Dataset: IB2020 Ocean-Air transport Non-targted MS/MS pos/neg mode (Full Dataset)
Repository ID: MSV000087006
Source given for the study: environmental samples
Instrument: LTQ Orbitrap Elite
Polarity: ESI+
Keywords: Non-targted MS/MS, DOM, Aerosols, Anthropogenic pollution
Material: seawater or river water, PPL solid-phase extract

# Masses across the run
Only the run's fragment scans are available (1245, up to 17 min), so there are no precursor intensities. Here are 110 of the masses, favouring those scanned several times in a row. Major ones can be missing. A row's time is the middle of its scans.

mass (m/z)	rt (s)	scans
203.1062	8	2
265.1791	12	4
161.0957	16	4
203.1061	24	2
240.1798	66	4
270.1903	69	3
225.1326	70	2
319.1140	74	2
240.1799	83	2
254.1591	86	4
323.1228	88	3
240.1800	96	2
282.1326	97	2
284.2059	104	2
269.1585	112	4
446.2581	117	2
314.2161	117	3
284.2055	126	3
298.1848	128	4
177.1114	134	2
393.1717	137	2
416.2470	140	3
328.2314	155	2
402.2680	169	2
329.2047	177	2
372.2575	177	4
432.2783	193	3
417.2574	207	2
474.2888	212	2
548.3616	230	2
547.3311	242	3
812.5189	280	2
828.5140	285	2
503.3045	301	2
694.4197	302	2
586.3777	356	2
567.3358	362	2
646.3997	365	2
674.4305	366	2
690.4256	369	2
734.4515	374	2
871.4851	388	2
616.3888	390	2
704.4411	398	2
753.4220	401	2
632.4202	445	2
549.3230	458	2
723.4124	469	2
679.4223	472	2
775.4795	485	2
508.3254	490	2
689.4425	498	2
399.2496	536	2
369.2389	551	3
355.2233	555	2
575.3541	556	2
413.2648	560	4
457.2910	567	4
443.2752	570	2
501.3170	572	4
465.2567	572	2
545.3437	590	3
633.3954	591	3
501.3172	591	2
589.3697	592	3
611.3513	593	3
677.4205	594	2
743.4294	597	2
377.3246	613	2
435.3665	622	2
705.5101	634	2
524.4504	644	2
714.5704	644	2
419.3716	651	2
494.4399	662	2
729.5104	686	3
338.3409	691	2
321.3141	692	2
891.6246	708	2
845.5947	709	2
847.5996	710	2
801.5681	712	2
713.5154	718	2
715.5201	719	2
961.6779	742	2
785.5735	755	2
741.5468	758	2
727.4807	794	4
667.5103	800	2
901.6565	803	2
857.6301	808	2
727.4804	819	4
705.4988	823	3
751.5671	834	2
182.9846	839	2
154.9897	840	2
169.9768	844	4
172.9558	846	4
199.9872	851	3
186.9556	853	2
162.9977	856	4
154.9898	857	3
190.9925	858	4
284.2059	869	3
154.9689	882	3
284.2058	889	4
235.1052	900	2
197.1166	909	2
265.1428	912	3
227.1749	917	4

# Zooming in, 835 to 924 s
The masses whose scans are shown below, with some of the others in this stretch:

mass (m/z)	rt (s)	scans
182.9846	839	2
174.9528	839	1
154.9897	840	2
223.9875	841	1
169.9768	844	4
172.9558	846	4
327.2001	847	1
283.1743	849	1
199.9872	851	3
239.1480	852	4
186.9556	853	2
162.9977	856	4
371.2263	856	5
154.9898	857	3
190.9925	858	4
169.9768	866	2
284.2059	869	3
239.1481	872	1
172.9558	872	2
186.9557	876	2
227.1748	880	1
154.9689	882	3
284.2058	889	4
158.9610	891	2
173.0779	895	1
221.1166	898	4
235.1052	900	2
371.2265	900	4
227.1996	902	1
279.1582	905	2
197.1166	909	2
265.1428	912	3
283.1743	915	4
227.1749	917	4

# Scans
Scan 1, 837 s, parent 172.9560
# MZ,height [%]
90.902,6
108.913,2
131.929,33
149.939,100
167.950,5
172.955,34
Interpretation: Likely inorganic or metal-containing ion. Confidence 0.80.

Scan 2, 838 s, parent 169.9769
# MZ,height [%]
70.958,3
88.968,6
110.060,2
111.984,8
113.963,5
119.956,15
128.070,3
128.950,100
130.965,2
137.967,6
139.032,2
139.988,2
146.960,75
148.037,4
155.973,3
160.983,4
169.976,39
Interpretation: Likely inorganic or metal-containing ion. Confidence 0.80.

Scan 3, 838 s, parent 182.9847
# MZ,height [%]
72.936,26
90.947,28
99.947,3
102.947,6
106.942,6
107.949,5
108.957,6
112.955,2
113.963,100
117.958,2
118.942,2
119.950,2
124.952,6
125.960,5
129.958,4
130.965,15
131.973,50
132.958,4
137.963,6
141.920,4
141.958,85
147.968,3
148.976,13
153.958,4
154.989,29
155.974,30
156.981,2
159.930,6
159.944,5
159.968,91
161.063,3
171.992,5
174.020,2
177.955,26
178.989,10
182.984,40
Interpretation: Likely inorganic or metal-containing ion. Confidence 0.80.

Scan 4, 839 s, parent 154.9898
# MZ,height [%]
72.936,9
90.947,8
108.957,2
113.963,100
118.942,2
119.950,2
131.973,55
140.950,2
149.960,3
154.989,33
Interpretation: Likely inorganic or metal-containing ion. Confidence 0.80.

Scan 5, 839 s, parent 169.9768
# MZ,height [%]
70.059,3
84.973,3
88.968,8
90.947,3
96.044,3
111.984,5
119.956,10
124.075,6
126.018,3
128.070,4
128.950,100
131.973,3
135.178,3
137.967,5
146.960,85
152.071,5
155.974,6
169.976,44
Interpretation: Likely inorganic or metal-containing ion. Confidence 0.80.

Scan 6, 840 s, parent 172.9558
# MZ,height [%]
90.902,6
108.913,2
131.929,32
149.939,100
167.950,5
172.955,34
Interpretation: Likely inorganic or metal-containing ion. Confidence 0.80.

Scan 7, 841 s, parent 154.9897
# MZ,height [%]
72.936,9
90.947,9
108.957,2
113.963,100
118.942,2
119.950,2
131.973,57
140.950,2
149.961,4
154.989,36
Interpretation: Likely inorganic or metal-containing ion. Confidence 0.80.

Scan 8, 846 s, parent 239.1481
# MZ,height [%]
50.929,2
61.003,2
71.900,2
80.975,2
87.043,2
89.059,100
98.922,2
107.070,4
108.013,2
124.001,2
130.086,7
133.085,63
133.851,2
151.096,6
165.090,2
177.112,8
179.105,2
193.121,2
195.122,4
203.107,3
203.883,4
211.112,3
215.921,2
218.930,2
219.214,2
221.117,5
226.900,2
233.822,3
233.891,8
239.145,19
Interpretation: Likely pentaethylene glycol, OCCOCCOCCOCCOCCO or a close isomer (C10H22O6, [M+H]+). Confidence 0.79. Class: Organooxygen compounds.
Possible structures for C10H22O6 [M+H]+ (probability):
- pentaethylene glycol, OCCOCCOCCOCCOCCO (44%)
- something else (56%)
Assigned peaks:
- 239.145: precursor
- 177.112: C8H17O4+ (loss of C2H6O2)
- 151.096: C6H15O4+ (loss of C4H8O2)
- 133.085: C6H13O3+ (loss of C4H10O3)
- 107.070: C4H11O3+ (loss of C6H12O3)
- 89.059: C4H9O2+ (loss of C6H14O4)

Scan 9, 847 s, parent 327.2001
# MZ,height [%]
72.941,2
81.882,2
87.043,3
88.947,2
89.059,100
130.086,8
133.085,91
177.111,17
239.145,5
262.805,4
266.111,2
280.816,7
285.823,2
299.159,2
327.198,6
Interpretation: Tentatively heptaethylene glycol, OCCOCCOCCOCCOCCOCCOCCO (C14H30O8, [M+H]+). Confidence 0.55. Class: Organooxygen compounds.
Possible structures for C14H30O8 [M+H]+ (probability):
- heptaethylene glycol, OCCOCCOCCOCCOCCOCCOCCO (55%)
- something else (45%)
Assigned peaks:
- 327.198: precursor
- 177.111: C8H17O4+ (loss of C6H14O4)
- 133.085: C6H13O3+ (loss of C8H18O5)
- 89.059: C4H9O2+

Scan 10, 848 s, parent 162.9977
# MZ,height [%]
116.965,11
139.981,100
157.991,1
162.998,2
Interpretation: Likely inorganic or metal-containing ion. A better scan would help confirm this. Confidence 0.78.

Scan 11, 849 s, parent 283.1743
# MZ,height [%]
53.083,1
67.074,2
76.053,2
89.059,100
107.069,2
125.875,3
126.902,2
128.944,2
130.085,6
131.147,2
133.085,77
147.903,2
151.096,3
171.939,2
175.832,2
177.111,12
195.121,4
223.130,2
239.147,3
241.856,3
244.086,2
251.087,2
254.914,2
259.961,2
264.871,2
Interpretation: [M+H]+, C12H26O7, C(O)COCCOCCOCCOCCOCCO, Hexaethylene glycol [level 2] Stereochemistry is not determined. (Organic oxygen compounds > Organooxygen compounds).
Assigned peaks:
- 239.147: C10H23O6+ (loss of C2H4O)
- 195.121: C8H19O5+ (piece *OCCOCCOCCOCCO)
- 177.111: C8H17O4+ (piece *CCOCCOCCOCCO)
- 151.096: C6H15O4+ (piece *OCCOCCOCCO)
- 133.085: C6H13O3+ (piece *CCOCCOCCO)
- 89.059: C4H9O2+ (piece *CCOCCO)

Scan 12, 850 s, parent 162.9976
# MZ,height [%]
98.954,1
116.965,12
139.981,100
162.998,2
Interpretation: Likely inorganic or metal-containing ion. Confidence 0.80.

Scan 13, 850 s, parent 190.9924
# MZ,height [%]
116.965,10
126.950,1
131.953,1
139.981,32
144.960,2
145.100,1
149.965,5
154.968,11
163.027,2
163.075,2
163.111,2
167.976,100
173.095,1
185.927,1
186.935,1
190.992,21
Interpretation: Likely inorganic or metal-containing ion. Confidence 0.80.

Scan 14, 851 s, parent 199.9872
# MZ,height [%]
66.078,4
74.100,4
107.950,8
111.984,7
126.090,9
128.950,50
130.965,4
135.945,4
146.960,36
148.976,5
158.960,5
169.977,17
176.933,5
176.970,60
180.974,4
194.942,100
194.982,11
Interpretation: Likely inorganic or metal-containing ion. Confidence 0.80.

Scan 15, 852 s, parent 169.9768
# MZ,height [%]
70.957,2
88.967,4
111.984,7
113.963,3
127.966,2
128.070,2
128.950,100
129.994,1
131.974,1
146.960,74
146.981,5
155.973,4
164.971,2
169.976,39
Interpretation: Likely inorganic or metal-containing ion. Confidence 0.80.

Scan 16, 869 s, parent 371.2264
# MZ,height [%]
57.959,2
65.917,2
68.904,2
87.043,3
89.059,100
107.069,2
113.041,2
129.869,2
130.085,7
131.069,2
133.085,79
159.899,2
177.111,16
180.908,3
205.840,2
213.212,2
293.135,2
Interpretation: [M+H]+ of C16H34O9: Octaethylene glycol, OCCOCCOCCOCCOCCOCCOCCOCCO, or an isomer much like it. Confidence 0.93. Class: Organooxygen compounds.
Possible structures for C16H34O9 [M+H]+ (probability):
- Octaethylene glycol, OCCOCCOCCOCCOCCOCCOCCOCCO (46%)
- something else (54%)
Assigned peaks:
- 177.111: C8H17O4+ (loss of C8H18O5)
- 133.085: C6H13O3+
- 89.059: C4H9O2+

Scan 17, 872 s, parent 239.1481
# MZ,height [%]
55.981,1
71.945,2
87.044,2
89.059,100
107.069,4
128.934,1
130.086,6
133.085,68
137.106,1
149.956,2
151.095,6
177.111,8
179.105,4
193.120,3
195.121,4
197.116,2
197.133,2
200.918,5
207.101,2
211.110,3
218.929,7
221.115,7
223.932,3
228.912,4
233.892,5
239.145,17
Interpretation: The ion is C10H23O6+. Confidence 1.00. Class: Organooxygen compounds. May be an in-source fragment.
Assigned peaks:
- 239.145: precursor
- 195.121: C8H19O5+ (loss of C2H4O)
- 177.111: C8H17O4+ (loss of C2H6O2)
- 151.095: C6H15O4+ (loss of C4H8O2)
- 133.085: C6H13O3+ (loss of C4H10O3)
- 89.059: C4H9O2+ (loss of C6H14O4)

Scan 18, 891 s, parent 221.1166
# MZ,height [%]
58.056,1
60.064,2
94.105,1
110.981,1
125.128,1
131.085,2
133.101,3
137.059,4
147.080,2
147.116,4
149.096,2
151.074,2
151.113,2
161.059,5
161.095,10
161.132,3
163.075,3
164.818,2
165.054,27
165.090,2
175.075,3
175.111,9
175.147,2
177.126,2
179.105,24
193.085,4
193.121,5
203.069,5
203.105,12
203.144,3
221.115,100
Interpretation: The ion is C13H17O3+. Confidence 1.00.
Assigned peaks:
- 221.115: precursor
- 203.105: C13H15O2+ (loss of H2O)
- 193.121: C12H17O2+ (loss of CO)
- 193.085: C11H13O3+ (loss of C2H4)
- 179.105: C11H15O2+ (loss of C2H2O)
- 177.126: C12H17O+ (loss of CO2)
- 175.111: C12H15O+ (loss of CH2O2)
- 165.090: C10H13O2+ (loss of C3H4O)
- 165.054: C9H9O3+ (loss of C4H8)
- 161.095: C11H13O+ (loss of C2H4O2)
- 161.059: C10H9O2+ (loss of C3H8O)
- 151.074: C9H11O2+ (loss of C4H6O)
- 149.096: C10H13O+ (loss of C3H4O2)
- 147.116: C11H15+ (loss of C2H2O3)
- 147.080: C10H11O+ (loss of C3H6O2)
- 137.059: C8H9O2+ (loss of C5H8O)
- 133.101: C10H13+ (loss of C3H4O3)
- 131.085: C10H11+ (loss of C3H6O3)

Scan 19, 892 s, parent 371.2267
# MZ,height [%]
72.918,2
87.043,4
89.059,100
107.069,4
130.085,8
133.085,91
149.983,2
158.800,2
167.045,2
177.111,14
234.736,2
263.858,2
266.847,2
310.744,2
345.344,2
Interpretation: [M+H]+ of C16H34O9: Octaethylene glycol, OCCOCCOCCOCCOCCOCCOCCOCCO, or an isomer much like it. Confidence 0.93. Class: Organooxygen compounds.
Possible structures for C16H34O9 [M+H]+ (probability):
- Octaethylene glycol, OCCOCCOCCOCCOCCOCCOCCOCCO (46%)
- something else (54%)
Assigned peaks:
- 177.111: C8H17O4+ (loss of C8H18O5)
- 133.085: C6H13O3+
- 107.069: C4H11O3+
- 89.059: C4H9O2+
- 87.043: C4H7O2+

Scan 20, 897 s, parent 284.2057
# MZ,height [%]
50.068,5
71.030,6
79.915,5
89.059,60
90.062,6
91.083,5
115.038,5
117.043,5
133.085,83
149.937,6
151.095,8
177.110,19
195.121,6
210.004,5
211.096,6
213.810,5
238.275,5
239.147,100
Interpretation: C12H30NO6+; most likely C12H26O6 as [M+NH4]+. No structure assigned. Confidence 0.90. Class: Organooxygen compounds.
Possible structures for C12H26O6 [M+NH4]+ (probability):
- 3,6,9,12,15-Pentaoxaheptadecan-1-ol, CCOCCOCCOCCOCCOCCO (33%)
- something else (67%)
Assigned peaks:
- 239.147: C10H23O6+ (loss of C2H7N)
- 195.121: C8H19O5+ (loss of C4H11NO)
- 151.095: C6H15O4+ (loss of C6H15NO2)
- 133.085: C6H13O3+
- 115.038: C5H7O3+
- 89.059: C4H9O2+

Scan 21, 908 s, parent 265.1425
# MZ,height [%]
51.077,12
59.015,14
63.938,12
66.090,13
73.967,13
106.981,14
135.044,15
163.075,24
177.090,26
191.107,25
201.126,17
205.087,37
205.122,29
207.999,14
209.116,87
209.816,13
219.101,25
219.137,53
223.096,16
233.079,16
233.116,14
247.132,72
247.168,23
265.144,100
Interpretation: C15H21O4+; most likely C15H20O4 as [M+H]+. No structure assigned. Confidence 0.91.
Assigned peaks:
- 265.144: precursor
- 247.132: C15H19O3+ (loss of H2O)
- 233.116: C14H17O3+ (loss of CH4O)
- 223.096: C12H15O4+ (loss of C3H6)
- 219.137: C14H19O2+ (loss of CH2O2)
- 219.101: C13H15O3+ (loss of C2H6O)
- 209.116: C12H17O3+ (loss of C3H4O)
- 201.126: C14H17O+ (loss of CH2O2 + H2O)
- 177.090: C11H13O2+ (loss of C4H8O2)
- 163.075: C10H11O2+ (loss of C5H10O2)

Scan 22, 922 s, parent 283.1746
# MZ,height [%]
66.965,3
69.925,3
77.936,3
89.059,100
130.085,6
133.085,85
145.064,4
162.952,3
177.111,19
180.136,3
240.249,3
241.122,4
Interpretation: The ion is C12H27O7+. Confidence 0.99. Class: Organooxygen compounds. May be an in-source fragment.
Assigned peaks:
- 177.111: C8H17O4+ (loss of C4H10O3)
- 145.064: C10H9O+
- 133.085: C6H13O3+ (loss of C6H14O4)
- 89.059: C4H9O2+ (loss of C8H18O5)

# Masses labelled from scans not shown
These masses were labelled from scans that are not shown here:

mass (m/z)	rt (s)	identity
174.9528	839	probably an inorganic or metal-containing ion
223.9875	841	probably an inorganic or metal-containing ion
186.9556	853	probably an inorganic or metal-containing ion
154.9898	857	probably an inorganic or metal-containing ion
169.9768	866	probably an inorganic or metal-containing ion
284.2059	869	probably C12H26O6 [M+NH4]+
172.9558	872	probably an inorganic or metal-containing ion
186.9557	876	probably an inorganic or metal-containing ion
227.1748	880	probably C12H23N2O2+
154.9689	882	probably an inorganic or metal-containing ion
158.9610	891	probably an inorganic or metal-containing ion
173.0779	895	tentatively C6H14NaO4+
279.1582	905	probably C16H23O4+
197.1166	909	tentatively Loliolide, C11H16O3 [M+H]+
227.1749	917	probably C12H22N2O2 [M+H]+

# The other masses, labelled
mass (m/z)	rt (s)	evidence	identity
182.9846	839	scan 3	probably an inorganic or metal-containing ion
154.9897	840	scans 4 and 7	probably an inorganic or metal-containing ion
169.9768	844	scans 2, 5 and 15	probably an inorganic or metal-containing ion
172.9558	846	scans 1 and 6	probably an inorganic or metal-containing ion
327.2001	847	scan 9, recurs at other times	tentatively heptaethylene glycol, C14H30O8 [M+H]+, usually a lab contaminant (perhaps background, or a peak's tail)
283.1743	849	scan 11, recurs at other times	putatively Hexaethylene glycol, C12H26O7 [M+H]+, usually a lab contaminant (perhaps background, or a peak's tail)
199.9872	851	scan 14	probably an inorganic or metal-containing ion
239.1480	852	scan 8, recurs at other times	likely pentaethylene glycol or an isomer, C10H22O6 [M+H]+, usually a lab contaminant (perhaps background, or a peak's tail)
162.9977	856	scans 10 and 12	probably an inorganic or metal-containing ion
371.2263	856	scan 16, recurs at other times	Octaethylene glycol or an isomer, C16H34O9 [M+H]+, usually a lab contaminant (perhaps background, or a peak's tail)
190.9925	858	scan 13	probably an inorganic or metal-containing ion
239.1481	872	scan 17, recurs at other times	C10H23O6+ (perhaps background, or a peak's tail)
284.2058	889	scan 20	probably C12H26O6 [M+NH4]+
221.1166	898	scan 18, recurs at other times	C13H17O3+ (perhaps background, or a peak's tail)
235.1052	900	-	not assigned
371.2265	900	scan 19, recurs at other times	Octaethylene glycol or an isomer, C16H34O9 [M+H]+, usually a lab contaminant (perhaps background, or a peak's tail)
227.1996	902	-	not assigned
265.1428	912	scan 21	probably C15H20O4 [M+H]+
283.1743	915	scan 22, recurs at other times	C12H27O7+ (perhaps background, or a peak's tail)